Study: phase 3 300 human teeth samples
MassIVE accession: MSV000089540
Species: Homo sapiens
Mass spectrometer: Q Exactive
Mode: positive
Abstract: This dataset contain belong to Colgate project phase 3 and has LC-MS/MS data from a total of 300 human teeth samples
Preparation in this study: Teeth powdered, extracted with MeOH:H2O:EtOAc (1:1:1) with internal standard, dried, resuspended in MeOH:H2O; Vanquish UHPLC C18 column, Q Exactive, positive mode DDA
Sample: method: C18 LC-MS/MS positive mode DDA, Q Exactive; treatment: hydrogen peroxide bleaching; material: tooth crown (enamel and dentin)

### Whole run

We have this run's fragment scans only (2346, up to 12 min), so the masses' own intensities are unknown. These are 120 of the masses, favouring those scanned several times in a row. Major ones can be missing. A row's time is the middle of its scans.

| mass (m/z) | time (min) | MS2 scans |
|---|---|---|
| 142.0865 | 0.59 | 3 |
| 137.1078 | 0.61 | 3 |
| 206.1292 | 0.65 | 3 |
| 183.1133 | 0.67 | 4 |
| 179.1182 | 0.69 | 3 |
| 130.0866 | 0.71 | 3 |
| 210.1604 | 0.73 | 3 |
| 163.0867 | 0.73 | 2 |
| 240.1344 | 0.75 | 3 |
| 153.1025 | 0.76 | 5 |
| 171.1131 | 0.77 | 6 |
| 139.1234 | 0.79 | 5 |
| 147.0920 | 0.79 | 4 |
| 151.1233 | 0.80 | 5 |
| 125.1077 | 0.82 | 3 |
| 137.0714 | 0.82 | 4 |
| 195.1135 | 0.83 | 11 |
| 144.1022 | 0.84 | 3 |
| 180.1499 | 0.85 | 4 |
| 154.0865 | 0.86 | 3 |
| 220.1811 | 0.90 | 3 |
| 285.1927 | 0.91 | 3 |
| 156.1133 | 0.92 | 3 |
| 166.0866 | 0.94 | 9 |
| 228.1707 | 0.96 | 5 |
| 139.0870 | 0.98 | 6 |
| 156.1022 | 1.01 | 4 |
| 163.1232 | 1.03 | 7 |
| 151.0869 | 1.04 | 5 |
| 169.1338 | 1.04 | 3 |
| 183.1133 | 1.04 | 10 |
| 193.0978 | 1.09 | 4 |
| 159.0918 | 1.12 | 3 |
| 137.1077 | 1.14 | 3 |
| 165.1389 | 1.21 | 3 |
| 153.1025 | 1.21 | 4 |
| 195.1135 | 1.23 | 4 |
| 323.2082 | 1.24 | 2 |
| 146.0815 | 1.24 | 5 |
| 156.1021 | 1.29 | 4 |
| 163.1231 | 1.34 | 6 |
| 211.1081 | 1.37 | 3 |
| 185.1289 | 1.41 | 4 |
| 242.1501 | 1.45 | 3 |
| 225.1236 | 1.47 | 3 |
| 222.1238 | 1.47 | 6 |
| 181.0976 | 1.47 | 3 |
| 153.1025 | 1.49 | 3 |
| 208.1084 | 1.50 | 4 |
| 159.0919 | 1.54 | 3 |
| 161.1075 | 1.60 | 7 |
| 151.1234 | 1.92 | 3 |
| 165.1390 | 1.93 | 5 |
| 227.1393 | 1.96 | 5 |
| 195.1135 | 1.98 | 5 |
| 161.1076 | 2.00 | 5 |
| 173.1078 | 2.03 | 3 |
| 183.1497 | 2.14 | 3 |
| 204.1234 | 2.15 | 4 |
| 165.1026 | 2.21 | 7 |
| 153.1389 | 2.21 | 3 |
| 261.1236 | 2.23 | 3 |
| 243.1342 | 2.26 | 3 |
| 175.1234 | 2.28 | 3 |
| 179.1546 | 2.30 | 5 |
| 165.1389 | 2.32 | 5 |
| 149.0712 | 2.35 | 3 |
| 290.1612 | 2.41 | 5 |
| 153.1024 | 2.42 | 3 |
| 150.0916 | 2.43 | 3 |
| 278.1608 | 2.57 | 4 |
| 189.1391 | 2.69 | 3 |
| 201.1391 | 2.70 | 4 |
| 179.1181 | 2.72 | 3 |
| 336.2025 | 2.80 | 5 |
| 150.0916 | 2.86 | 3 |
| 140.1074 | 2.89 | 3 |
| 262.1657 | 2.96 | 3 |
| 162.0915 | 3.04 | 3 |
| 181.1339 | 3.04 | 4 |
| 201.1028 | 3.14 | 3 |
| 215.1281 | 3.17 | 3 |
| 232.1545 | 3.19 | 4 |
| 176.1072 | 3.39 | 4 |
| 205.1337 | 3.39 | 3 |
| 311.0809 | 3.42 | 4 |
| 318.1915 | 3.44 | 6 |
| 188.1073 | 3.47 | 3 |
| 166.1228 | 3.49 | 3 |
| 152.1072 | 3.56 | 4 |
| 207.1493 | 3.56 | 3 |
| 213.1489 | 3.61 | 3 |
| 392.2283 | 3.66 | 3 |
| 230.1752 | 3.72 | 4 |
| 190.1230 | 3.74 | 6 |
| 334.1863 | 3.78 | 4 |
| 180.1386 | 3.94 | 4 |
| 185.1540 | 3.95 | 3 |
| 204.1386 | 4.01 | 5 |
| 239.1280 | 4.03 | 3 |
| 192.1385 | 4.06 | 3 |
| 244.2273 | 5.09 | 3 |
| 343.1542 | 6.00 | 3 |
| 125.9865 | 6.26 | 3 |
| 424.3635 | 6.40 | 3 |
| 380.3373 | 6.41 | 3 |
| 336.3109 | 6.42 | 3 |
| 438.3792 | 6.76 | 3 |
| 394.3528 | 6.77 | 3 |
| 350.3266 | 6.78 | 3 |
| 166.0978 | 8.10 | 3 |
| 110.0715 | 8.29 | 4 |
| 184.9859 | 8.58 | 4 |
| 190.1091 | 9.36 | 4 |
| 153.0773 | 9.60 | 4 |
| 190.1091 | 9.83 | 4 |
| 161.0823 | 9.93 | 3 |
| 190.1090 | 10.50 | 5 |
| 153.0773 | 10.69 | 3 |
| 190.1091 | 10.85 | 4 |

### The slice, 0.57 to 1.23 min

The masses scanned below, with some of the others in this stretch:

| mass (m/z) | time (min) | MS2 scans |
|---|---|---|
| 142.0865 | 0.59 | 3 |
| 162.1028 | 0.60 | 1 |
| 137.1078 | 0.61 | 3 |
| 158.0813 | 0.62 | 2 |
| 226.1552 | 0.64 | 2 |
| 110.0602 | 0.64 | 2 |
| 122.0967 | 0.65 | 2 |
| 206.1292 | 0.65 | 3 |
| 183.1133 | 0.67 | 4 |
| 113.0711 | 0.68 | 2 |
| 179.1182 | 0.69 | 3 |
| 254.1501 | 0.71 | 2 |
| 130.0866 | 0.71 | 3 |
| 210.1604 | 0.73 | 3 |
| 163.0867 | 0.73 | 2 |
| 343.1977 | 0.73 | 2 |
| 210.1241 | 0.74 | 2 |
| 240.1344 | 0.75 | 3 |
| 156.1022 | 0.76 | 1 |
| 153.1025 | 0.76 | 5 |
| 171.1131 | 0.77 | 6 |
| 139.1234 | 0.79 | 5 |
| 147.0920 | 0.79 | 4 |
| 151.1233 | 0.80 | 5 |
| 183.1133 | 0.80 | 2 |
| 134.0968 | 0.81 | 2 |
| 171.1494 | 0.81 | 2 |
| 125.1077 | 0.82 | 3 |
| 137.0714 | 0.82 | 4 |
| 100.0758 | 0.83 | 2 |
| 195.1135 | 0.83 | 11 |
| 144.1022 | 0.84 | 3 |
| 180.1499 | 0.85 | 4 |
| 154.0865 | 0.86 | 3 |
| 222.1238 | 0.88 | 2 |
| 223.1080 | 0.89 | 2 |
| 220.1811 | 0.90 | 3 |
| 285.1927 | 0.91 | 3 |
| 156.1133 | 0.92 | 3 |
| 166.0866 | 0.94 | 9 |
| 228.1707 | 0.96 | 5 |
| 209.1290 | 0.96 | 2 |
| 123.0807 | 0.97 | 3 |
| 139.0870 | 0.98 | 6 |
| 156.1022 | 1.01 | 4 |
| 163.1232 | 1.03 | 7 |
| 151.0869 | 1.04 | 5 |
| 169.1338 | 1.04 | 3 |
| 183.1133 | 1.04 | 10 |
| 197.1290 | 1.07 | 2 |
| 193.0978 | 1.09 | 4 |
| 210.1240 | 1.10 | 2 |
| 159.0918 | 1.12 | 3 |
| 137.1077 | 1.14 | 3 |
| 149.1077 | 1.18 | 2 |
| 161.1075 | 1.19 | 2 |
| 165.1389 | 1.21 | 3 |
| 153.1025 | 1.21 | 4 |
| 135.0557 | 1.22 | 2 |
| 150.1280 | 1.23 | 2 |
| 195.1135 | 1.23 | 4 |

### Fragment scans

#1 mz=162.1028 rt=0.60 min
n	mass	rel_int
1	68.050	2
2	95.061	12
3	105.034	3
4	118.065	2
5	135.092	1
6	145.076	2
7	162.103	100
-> Ion C9H12N3+, likely [M+H]+ of C9H11N3; structure open.
Assigned peaks: 68.050 C4H6N+ (loss of C5H6N2); 95.061 C5H7N2+ (loss of C4H5N); 118.065 C8H8N+ (loss of CH4N2); 135.092 C8H11N2+ (loss of HCN); 145.076 C9H9N2+ (loss of NH3); 162.103 C9H12N3+ (precursor)

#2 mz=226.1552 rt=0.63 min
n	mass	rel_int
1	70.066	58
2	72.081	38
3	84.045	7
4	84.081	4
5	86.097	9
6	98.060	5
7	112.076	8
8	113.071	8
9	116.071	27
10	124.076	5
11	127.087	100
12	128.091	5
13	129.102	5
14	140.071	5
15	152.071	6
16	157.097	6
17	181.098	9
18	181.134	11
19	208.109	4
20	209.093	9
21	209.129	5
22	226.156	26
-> Ion formula C11H20N3O2+; adduct and structure open.
Assigned peaks: 70.066 C4H8N+; 72.081 C4H10N+; 84.045 C4H6NO+; 84.081 C5H10N+; 86.097 C5H12N+; 98.060 C5H8NO+; 112.076 C6H10NO+; 113.071 C5H9N2O+; 116.071 C5H10NO2+; 124.076 C7H10NO+; 127.087 C6H11N2O+ (loss of C5H9NO); 129.102 C6H13N2O+ (loss of C5H7NO); 140.071 C7H10NO2+ (loss of C4H10N2); 152.071 C8H10NO2+ (loss of C3H10N2); 157.097 C7H13N2O2+ (loss of C4H7N); 181.098 C9H13N2O2+ (loss of C2H7N); 181.134 C10H17N2O+ (loss of CH3NO); 209.129 C11H17N2O2+ (loss of NH3); 226.156 C11H20N3O2+ (precursor)

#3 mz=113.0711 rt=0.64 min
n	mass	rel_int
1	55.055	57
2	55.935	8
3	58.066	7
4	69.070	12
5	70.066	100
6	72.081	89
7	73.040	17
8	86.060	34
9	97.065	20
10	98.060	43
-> Ion formula C5H9N2O+; adduct and structure open.
Assigned peaks: 55.055 C4H7+ (loss of CH2N2O); 58.066 C3H8N+ (loss of C2HNO); 70.066 C4H8N+ (loss of HNCO); 73.040 C2H5N2O+ (loss of C3H4); 86.060 C4H8NO+ (loss of HCN)

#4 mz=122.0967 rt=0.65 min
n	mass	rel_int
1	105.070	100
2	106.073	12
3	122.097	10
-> Ion formula C8H12N+; adduct and structure open. Likely class: Benzene and substituted derivatives.
Assigned peaks: 105.070 C8H9+ (loss of NH3); 122.097 C8H12N+ (precursor)

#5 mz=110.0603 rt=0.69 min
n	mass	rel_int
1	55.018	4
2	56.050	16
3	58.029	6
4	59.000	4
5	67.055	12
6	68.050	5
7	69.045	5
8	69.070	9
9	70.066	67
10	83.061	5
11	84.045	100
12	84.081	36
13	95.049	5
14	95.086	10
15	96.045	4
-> Ion formula C6H8NO+; adduct and structure open.
Assigned peaks: 55.018 C3H3O+ (loss of C3H5N); 56.050 C3H6N+ (loss of C3H2O); 58.029 C2H4NO+ (loss of C4H4); 67.055 C5H7+ (loss of HNCO); 68.050 C4H6N+ (loss of C2H2O); 84.045 C4H6NO+ (loss of C2H2)

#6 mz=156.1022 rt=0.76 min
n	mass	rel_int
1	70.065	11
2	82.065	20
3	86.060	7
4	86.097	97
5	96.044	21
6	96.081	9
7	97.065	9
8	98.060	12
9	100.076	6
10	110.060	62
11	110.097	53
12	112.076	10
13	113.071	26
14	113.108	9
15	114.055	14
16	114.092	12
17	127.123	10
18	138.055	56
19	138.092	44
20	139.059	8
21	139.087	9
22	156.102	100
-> Ion formula C8H14NO2+; adduct and structure open.
Assigned peaks: 70.065 C4H8N+ (loss of C4H6O2); 82.065 C5H8N+ (loss of C3H6O2); 86.060 C4H8NO+ (loss of C4H6O); 86.097 C5H12N+ (loss of C3H2O2); 96.044 C5H6NO+ (loss of C3H8O); 96.081 C6H10N+ (loss of C2H4O2); 97.065 C6H9O+ (loss of C2H5NO); 98.060 C5H8NO+ (loss of C3H6O); 100.076 C5H10NO+ (loss of C3H4O); 110.060 C6H8NO+ (loss of C2H6O); 110.097 C7H12N+ (loss of CH2O2); 112.076 C6H10NO+ (loss of C2H4O); 114.055 C5H8NO2+ (loss of C3H6); 114.092 C6H12NO+ (loss of C2H2O); 138.092 C8H12NO+ (loss of H2O); 156.102 C8H14NO2+ (precursor)

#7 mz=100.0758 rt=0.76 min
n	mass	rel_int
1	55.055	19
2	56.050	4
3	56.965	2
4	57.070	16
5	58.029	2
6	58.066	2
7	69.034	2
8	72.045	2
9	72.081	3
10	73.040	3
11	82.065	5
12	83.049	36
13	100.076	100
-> Ion formula C5H10NO+; adduct and structure open.
Assigned peaks: 55.055 C4H7+ (loss of CH3NO); 56.050 C3H6N+ (loss of C2H4O); 57.070 C4H9+ (loss of HNCO); 58.029 C2H4NO+ (loss of C3H6); 58.066 C3H8N+ (loss of C2H2O); 69.034 C4H5O+ (loss of CH5N); 72.045 C3H6NO+ (loss of C2H4); 72.081 C4H10N+ (loss of CO); 82.065 C5H8N+ (loss of H2O); 83.049 C5H7O+ (loss of NH3); 100.076 C5H10NO+ (precursor)

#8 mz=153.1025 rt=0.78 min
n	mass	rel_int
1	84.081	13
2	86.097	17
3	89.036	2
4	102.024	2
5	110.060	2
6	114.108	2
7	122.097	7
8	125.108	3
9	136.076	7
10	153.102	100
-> Ion formula C8H13N2O+; adduct and structure open.
Assigned peaks: 84.081 C5H10N+ (loss of C3H3NO); 86.097 C5H12N+ (loss of C3HNO); 110.060 C6H8NO+ (loss of C2H5N); 125.108 C7H13N2+ (loss of CO); 136.076 C8H10NO+ (loss of NH3); 153.102 C8H13N2O+ (precursor)

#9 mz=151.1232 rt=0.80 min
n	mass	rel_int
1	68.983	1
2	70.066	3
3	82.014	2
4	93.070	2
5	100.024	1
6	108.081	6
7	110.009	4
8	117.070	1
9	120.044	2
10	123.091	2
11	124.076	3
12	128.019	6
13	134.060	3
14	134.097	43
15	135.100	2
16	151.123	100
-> Ion formula C9H15N2+; adduct and structure open.
Assigned peaks: 70.066 C4H8N+ (loss of C5H7N); 93.070 C7H9+ (loss of C2H6N2); 108.081 C7H10N+ (loss of C2H5N); 134.097 C9H12N+ (loss of NH3); 151.123 C9H15N2+ (precursor)

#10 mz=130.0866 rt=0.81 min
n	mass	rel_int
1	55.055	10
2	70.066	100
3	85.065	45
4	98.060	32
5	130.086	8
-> Ion formula C6H12NO2+; adduct and structure open.
Assigned peaks: 55.055 C4H7+ (loss of C2H5NO2); 70.066 C4H8N+ (loss of C2H4O2); 85.065 C5H9O+ (loss of CH3NO); 98.060 C5H8NO+ (loss of CH4O); 130.086 C6H12NO2+ (precursor)

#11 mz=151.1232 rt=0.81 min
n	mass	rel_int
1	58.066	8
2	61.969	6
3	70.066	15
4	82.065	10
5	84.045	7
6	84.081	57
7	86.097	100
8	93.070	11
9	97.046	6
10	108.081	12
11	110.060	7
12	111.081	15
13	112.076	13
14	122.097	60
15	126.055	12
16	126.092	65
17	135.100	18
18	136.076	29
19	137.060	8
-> Ion formula C9H15N2+; adduct and structure open.
Assigned peaks: 58.066 C3H8N+ (loss of C6H7N); 70.066 C4H8N+ (loss of C5H7N); 82.065 C5H8N+ (loss of C4H7N); 84.081 C5H10N+ (loss of C4H5N); 86.097 C5H12N+ (loss of C4H3N); 93.070 C7H9+ (loss of C2H6N2); 108.081 C7H10N+ (loss of C2H5N); 122.097 C8H12N+ (loss of CH3N)

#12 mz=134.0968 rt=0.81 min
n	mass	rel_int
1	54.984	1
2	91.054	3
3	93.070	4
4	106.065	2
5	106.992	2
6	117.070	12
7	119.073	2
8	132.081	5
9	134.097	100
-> Ion formula C9H12N+; adduct and structure open. Possibly formed in the source.
Assigned peaks: 91.054 C7H7+ (loss of C2H5N); 93.070 C7H9+ (loss of C2H3N); 106.065 C7H8N+ (loss of C2H4); 117.070 C9H9+ (loss of NH3); 134.097 C9H12N+ (precursor)

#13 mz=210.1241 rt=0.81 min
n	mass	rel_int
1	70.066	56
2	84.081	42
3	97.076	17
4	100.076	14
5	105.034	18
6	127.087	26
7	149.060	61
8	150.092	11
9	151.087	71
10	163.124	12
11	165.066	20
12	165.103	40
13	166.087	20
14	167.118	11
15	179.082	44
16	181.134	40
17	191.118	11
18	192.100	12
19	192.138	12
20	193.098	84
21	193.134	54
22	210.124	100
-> Ion formula C10H16N3O2+; adduct and structure open.
Assigned peaks: 70.066 C4H8N+; 84.081 C5H10N+; 97.076 C5H9N2+; 100.076 C5H10NO+; 105.034 C7H5O+; 127.087 C6H11N2O+ (loss of C4H5NO); 149.060 C9H9O2+ (loss of CH7N3); 150.092 C9H12NO+ (loss of CH4N2O); 151.087 C8H11N2O+ (loss of C2H5NO); 165.066 C8H9N2O2+ (loss of C2H7N); 165.103 C9H13N2O+ (loss of CH3NO); 166.087 C9H12NO2+ (loss of CH4N2); 167.118 C9H15N2O+ (loss of HNCO); 179.082 C9H11N2O2+ (loss of CH5N); 193.098 C10H13N2O2+ (loss of NH3); 210.124 C10H16N3O2+ (precursor)

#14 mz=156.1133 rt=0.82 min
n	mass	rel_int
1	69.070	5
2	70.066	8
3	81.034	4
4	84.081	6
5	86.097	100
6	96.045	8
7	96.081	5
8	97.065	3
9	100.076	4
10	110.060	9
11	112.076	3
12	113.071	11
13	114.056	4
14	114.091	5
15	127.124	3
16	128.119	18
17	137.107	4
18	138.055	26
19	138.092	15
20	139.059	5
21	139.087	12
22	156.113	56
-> Ion formula C7H14N3O+; adduct and structure open.
Assigned peaks: 69.070 C5H9+ (loss of C2H5N3O); 70.066 C4H8N+ (loss of C3H6N2O); 81.034 C5H5O+ (loss of C2H9N3); 84.081 C5H10N+ (loss of C2H4N2O); 86.097 C5H12N+ (loss of C2H2N2O); 96.045 C5H6NO+ (loss of C2H8N2); 96.081 C6H10N+ (loss of CH4N2O); 110.060 C6H8NO+ (loss of CH6N2); 113.071 C5H9N2O+ (loss of C2H5N); 114.091 C6H12NO+ (loss of CH2N2); 128.119 C6H14N3+ (loss of CO); 139.087 C7H11N2O+ (loss of NH3); 156.113 C7H14N3O+ (precursor)

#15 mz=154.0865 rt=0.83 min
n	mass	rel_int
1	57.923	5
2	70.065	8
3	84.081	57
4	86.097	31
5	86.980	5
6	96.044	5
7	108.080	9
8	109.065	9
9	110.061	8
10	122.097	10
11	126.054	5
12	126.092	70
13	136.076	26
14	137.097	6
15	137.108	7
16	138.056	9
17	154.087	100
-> Ion formula C8H12NO2+; adduct and structure open.
Assigned peaks: 70.065 C4H8N+ (loss of C4H4O2); 84.081 C5H10N+ (loss of C3H2O2); 96.044 C5H6NO+ (loss of C3H6O); 108.080 C7H10N+ (loss of CH2O2); 109.065 C7H9O+ (loss of CH3NO); 110.061 C6H8NO+ (loss of C2H4O); 126.092 C7H12NO+ (loss of CO); 136.076 C8H10NO+ (loss of H2O); 138.056 C7H8NO2+ (loss of CH4); 154.087 C8H12NO2+ (precursor)

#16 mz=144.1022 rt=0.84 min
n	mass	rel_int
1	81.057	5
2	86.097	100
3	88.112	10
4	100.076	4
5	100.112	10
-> Ion formula C7H14NO2+; adduct and structure open.
Assigned peaks: 86.097 C5H12N+ (loss of C2H2O2); 88.112 C5H14N+ (loss of C2O2); 100.076 C5H10NO+ (loss of C2H4O); 100.112 C6H14N+ (loss of CO2)

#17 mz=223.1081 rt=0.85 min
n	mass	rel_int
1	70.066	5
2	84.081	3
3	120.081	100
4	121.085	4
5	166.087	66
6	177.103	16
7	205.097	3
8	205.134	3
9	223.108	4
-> [M+H]+, C11H14N2O3, NCC(=O)NC(Cc1ccccc1)C(=O)O, Glycyl-L-phenylalanine [level 2]. Belongs to Organic acids and derivatives > Carboxylic acids and derivatives.
Assigned peaks: 120.081 C8H10N+ phenylalanine immonium; 166.087 C9H12NO2+ (loss of C2H3NO); 177.103 C10H13N2O+ (loss of CH2O2); 205.097 C11H13N2O2+ (loss of H2O); 223.108 C11H15N2O3+ (precursor)

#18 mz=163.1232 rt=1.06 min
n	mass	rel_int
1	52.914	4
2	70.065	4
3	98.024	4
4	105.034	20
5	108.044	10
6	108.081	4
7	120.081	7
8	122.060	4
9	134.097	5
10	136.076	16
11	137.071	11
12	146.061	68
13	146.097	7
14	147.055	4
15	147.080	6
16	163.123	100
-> Ion formula C10H15N2+; adduct and structure open. This scan alone may not settle the call. Some main peaks are unassigned, so the spectrum may be mixed.

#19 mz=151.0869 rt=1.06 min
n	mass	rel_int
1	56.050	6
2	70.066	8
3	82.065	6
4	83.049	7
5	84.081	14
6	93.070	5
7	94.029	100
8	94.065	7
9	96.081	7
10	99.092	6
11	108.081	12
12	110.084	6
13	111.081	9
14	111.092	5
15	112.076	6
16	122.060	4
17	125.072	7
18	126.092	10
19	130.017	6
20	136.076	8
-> Ion C8H11N2O+, likely [M+H]+ of C8H10N2O; structure open.
Assigned peaks: 56.050 C3H6N+ (loss of C5H5NO); 70.066 C4H8N+ (loss of C4H3NO); 82.065 C5H8N+ (loss of C3H3NO); 83.049 C5H7O+ (loss of C3H4N2); 84.081 C5H10N+ (loss of C3HNO); 93.070 C7H9+ (loss of CH2N2O); 94.029 C5H4NO+ (loss of C3H7N); 94.065 C6H8N+ (loss of C2H3NO); 96.081 C6H10N+ (loss of C2HNO); 108.081 C7H10N+ (loss of HNCO); 111.081 C7H11O+ (loss of CN2); 112.076 C6H10NO+ (loss of C2HN); 122.060 C7H8NO+ (loss of CH3N); 125.072 C6H9N2O+ (loss of C2H2)

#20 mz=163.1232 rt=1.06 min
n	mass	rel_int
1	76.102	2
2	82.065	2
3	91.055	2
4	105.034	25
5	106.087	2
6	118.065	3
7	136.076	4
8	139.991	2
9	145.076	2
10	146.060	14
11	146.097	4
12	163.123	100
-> Ion formula C10H15N2+; adduct and structure open.

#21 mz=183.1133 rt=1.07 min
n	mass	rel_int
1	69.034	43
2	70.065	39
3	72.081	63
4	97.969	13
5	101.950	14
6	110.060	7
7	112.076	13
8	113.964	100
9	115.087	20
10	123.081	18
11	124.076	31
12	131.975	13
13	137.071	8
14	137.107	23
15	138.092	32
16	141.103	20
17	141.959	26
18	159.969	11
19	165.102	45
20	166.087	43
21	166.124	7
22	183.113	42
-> Ion formula C9H15N2O2+; adduct and structure open.
Assigned peaks: 69.034 C4H5O+; 70.065 C4H8N+; 72.081 C4H10N+; 110.060 C6H8NO+ (loss of C3H7NO); 112.076 C6H10NO+ (loss of C3H5NO); 115.087 C5H11N2O+ (loss of C4H4O); 123.081 C8H11O+ (loss of CH4N2O); 124.076 C7H10NO+ (loss of C2H5NO); 137.071 C7H9N2O+ (loss of C2H6O); 137.107 C8H13N2+ (loss of CH2O2); 138.092 C8H12NO+ (loss of CH3NO); 141.103 C7H13N2O+ (loss of C2H2O); 165.102 C9H13N2O+ (loss of H2O); 166.087 C9H12NO2+ (loss of NH3); 183.113 C9H15N2O2+ (precursor)

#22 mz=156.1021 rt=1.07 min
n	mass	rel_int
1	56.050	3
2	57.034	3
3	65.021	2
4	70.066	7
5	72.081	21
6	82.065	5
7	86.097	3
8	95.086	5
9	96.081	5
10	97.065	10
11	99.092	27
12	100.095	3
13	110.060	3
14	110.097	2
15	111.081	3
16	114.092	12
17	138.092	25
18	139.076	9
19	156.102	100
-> Ion C8H14NO2+, likely [M+H]+ of C8H13NO2; structure open.
Assigned peaks: 56.050 C3H6N+; 57.034 C3H5O+ (loss of C5H9NO); 70.066 C4H8N+ (loss of C4H6O2); 72.081 C4H10N+ (loss of C4H4O2); 82.065 C5H8N+ (loss of C3H6O2); 86.097 C5H12N+ (loss of C3H2O2); 95.086 C7H11+ (loss of CH3NO2); 96.081 C6H10N+ (loss of C2H4O2); 97.065 C6H9O+ (loss of C2H5NO); 110.060 C6H8NO+ (loss of C2H6O); 110.097 C7H12N+ (loss of CH2O2); 111.081 C7H11O+ (loss of CH3NO); 114.092 C6H12NO+ (loss of C2H2O); 138.092 C8H12NO+ (loss of H2O); 139.076 C8H11O2+ (loss of NH3); 156.102 C8H14NO2+ (precursor)

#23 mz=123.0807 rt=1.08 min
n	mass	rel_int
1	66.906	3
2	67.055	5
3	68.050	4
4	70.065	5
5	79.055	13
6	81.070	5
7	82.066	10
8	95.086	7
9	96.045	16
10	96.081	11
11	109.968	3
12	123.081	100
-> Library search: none. Formula: undetermined. Losses from the precursor: CO to 95.086, C2H2O to 81.070. Fragments with one fitting formula: 95.086 C7H11+, 82.066 C5H8N+, 81.070 C6H9+, 79.055 C6H7+, 68.050 C4H6N+, 67.055 C5H7+.

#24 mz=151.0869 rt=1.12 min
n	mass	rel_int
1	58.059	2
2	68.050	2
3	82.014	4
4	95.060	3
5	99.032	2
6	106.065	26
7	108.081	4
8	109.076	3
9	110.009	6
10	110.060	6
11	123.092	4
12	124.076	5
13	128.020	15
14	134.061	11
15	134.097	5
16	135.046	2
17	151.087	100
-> Ion C8H11N2O+, likely [M+H]+ of C8H10N2O; structure open.
Assigned peaks: 68.050 C4H6N+ (loss of C4H5NO); 95.060 C5H7N2+ (loss of C3H4O); 106.065 C7H8N+ (loss of CH3NO); 108.081 C7H10N+ (loss of HNCO); 109.076 C6H9N2+ (loss of C2H2O); 110.060 C6H8NO+ (loss of C2H3N); 123.092 C7H11N2+ (loss of CO); 124.076 C7H10NO+ (loss of HCN); 134.061 C8H8NO+ (loss of NH3); 151.087 C8H11N2O+ (precursor)

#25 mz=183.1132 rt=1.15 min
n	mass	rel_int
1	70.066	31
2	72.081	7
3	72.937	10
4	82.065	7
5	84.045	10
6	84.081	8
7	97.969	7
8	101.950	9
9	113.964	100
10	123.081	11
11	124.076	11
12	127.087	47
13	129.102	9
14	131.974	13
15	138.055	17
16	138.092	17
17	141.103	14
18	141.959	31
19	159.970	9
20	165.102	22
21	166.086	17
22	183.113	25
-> Ion formula C9H15N2O2+; adduct and structure open. This scan alone may not settle the call.
Assigned peaks: 70.066 C4H8N+; 72.081 C4H10N+; 82.065 C5H8N+; 84.045 C4H6NO+ (loss of C5H9NO); 84.081 C5H10N+ (loss of C4H5NO2); 123.081 C8H11O+ (loss of CH4N2O); 124.076 C7H10NO+ (loss of C2H5NO); 127.087 C6H11N2O+ (loss of C3H4O); 129.102 C6H13N2O+ (loss of C3H2O); 138.055 C7H8NO2+ (loss of C2H7N); 138.092 C8H12NO+ (loss of CH3NO); 141.103 C7H13N2O+ (loss of C2H2O); 165.102 C9H13N2O+ (loss of H2O); 166.086 C9H12NO2+ (loss of NH3); 183.113 C9H15N2O2+ (precursor)

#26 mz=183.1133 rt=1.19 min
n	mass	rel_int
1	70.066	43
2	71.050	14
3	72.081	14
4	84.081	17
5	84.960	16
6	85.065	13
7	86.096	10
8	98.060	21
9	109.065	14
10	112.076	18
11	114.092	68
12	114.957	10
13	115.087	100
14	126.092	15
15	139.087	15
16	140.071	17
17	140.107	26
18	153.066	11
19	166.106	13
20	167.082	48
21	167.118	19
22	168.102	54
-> Best ion formula, uncertain: C9H15N2O2+.
Assigned peaks: 70.066 C4H8N+; 71.050 C4H7O+; 72.081 C4H10N+; 84.081 C5H10N+ (loss of C4H5NO2); 85.065 C5H9O+ (loss of C4H6N2O); 86.096 C5H12N+ (loss of C4H3NO2); 98.060 C5H8NO+ (loss of C4H7NO); 109.065 C7H9O+ (loss of C2H6N2O); 112.076 C6H10NO+ (loss of C3H5NO); 114.092 C6H12NO+ (loss of C3H3NO); 115.087 C5H11N2O+ (loss of C4H4O); 126.092 C7H12NO+ (loss of C2H3NO); 139.087 C7H11N2O+ (loss of C2H4O); 140.071 C7H10NO2+ (loss of C2H5N); 140.107 C8H14NO+ (loss of HNCO); 153.066 C7H9N2O2+ (loss of C2H6); 167.082 C8H11N2O2+ (loss of CH4)

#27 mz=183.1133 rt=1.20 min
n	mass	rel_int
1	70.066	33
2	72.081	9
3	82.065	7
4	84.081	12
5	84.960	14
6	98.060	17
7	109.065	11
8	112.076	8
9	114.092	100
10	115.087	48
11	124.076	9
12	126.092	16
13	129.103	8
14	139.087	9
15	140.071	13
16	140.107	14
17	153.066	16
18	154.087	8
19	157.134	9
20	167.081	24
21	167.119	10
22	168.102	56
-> Best ion formula, uncertain: C9H15N2O2+.
Assigned peaks: 70.066 C4H8N+; 72.081 C4H10N+; 82.065 C5H8N+; 84.081 C5H10N+ (loss of C4H5NO2); 98.060 C5H8NO+ (loss of C4H7NO); 109.065 C7H9O+ (loss of C2H6N2O); 112.076 C6H10NO+ (loss of C3H5NO); 114.092 C6H12NO+ (loss of C3H3NO); 115.087 C5H11N2O+ (loss of C4H4O); 124.076 C7H10NO+ (loss of C2H5NO); 126.092 C7H12NO+ (loss of C2H3NO); 129.103 C6H13N2O+ (loss of C3H2O); 139.087 C7H11N2O+ (loss of C2H4O); 140.071 C7H10NO2+ (loss of C2H5N); 140.107 C8H14NO+ (loss of HNCO); 153.066 C7H9N2O2+ (loss of C2H6); 154.087 C8H12NO2+ (loss of CH3N); 167.081 C8H11N2O2+ (loss of CH4)

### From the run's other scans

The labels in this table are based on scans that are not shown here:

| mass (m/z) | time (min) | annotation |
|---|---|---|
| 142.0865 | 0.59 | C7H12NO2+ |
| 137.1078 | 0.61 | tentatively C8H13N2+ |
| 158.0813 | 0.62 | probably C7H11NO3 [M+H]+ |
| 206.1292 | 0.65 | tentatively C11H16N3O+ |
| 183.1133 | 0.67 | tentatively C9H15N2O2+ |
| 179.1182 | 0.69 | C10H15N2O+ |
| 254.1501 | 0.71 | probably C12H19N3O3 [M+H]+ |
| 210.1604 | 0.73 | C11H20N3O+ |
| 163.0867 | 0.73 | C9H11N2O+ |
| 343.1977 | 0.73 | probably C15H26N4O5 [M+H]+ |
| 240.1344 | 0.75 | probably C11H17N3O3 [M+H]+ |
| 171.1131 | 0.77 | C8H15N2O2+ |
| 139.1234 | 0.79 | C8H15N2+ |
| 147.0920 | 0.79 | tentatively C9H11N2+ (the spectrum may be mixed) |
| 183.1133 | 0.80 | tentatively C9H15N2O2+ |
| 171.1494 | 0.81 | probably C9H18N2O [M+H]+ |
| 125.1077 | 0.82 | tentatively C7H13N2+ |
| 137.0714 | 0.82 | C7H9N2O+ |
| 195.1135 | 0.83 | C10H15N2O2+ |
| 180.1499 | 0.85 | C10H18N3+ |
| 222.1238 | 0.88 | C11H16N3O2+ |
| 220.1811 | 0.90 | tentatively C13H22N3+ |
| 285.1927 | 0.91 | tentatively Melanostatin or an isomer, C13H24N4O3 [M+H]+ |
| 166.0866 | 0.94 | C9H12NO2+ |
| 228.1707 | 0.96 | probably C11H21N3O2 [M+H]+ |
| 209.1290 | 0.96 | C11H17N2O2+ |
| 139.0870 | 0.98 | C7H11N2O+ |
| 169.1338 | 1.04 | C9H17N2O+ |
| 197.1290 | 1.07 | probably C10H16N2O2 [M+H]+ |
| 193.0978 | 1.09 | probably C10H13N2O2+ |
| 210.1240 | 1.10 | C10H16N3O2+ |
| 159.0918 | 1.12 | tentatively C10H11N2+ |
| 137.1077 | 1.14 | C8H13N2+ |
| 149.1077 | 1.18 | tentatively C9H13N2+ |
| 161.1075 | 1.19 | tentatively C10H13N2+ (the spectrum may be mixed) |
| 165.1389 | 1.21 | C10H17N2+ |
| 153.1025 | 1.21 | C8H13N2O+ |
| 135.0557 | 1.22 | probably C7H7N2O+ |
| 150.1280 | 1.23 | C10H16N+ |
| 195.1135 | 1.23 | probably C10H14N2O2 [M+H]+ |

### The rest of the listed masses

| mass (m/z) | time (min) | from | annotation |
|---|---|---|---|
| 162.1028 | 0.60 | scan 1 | probably C9H11N3 [M+H]+ |
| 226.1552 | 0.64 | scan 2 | C11H20N3O2+ |
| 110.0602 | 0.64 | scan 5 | C6H8NO+ |
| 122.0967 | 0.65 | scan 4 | C8H12N+ |
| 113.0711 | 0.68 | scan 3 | C5H9N2O+ |
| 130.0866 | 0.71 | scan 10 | C6H12NO2+ |
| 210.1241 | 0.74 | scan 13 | C10H16N3O2+ |
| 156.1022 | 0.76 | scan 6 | C8H14NO2+ |
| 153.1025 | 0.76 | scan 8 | C8H13N2O+ |
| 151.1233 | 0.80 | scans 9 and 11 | C9H15N2+ |
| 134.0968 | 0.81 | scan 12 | C9H12N+ |
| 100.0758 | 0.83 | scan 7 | C5H10NO+ |
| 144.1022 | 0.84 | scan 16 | C7H14NO2+ |
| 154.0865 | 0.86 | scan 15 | C8H12NO2+ |
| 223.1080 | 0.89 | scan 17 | putatively Glycyl-L-phenylalanine, C11H14N2O3 [M+H]+ |
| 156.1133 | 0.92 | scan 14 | C7H14N3O+ |
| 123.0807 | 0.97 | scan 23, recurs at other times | unknown (perhaps background, or a peak's tail) |
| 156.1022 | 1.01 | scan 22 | probably C8H13NO2 [M+H]+ |
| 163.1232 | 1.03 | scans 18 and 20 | probably C10H15N2+ (the spectrum may be mixed) |
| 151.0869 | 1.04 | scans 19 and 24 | probably C8H10N2O [M+H]+ |
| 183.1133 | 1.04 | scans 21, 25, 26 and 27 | C9H15N2O2+ |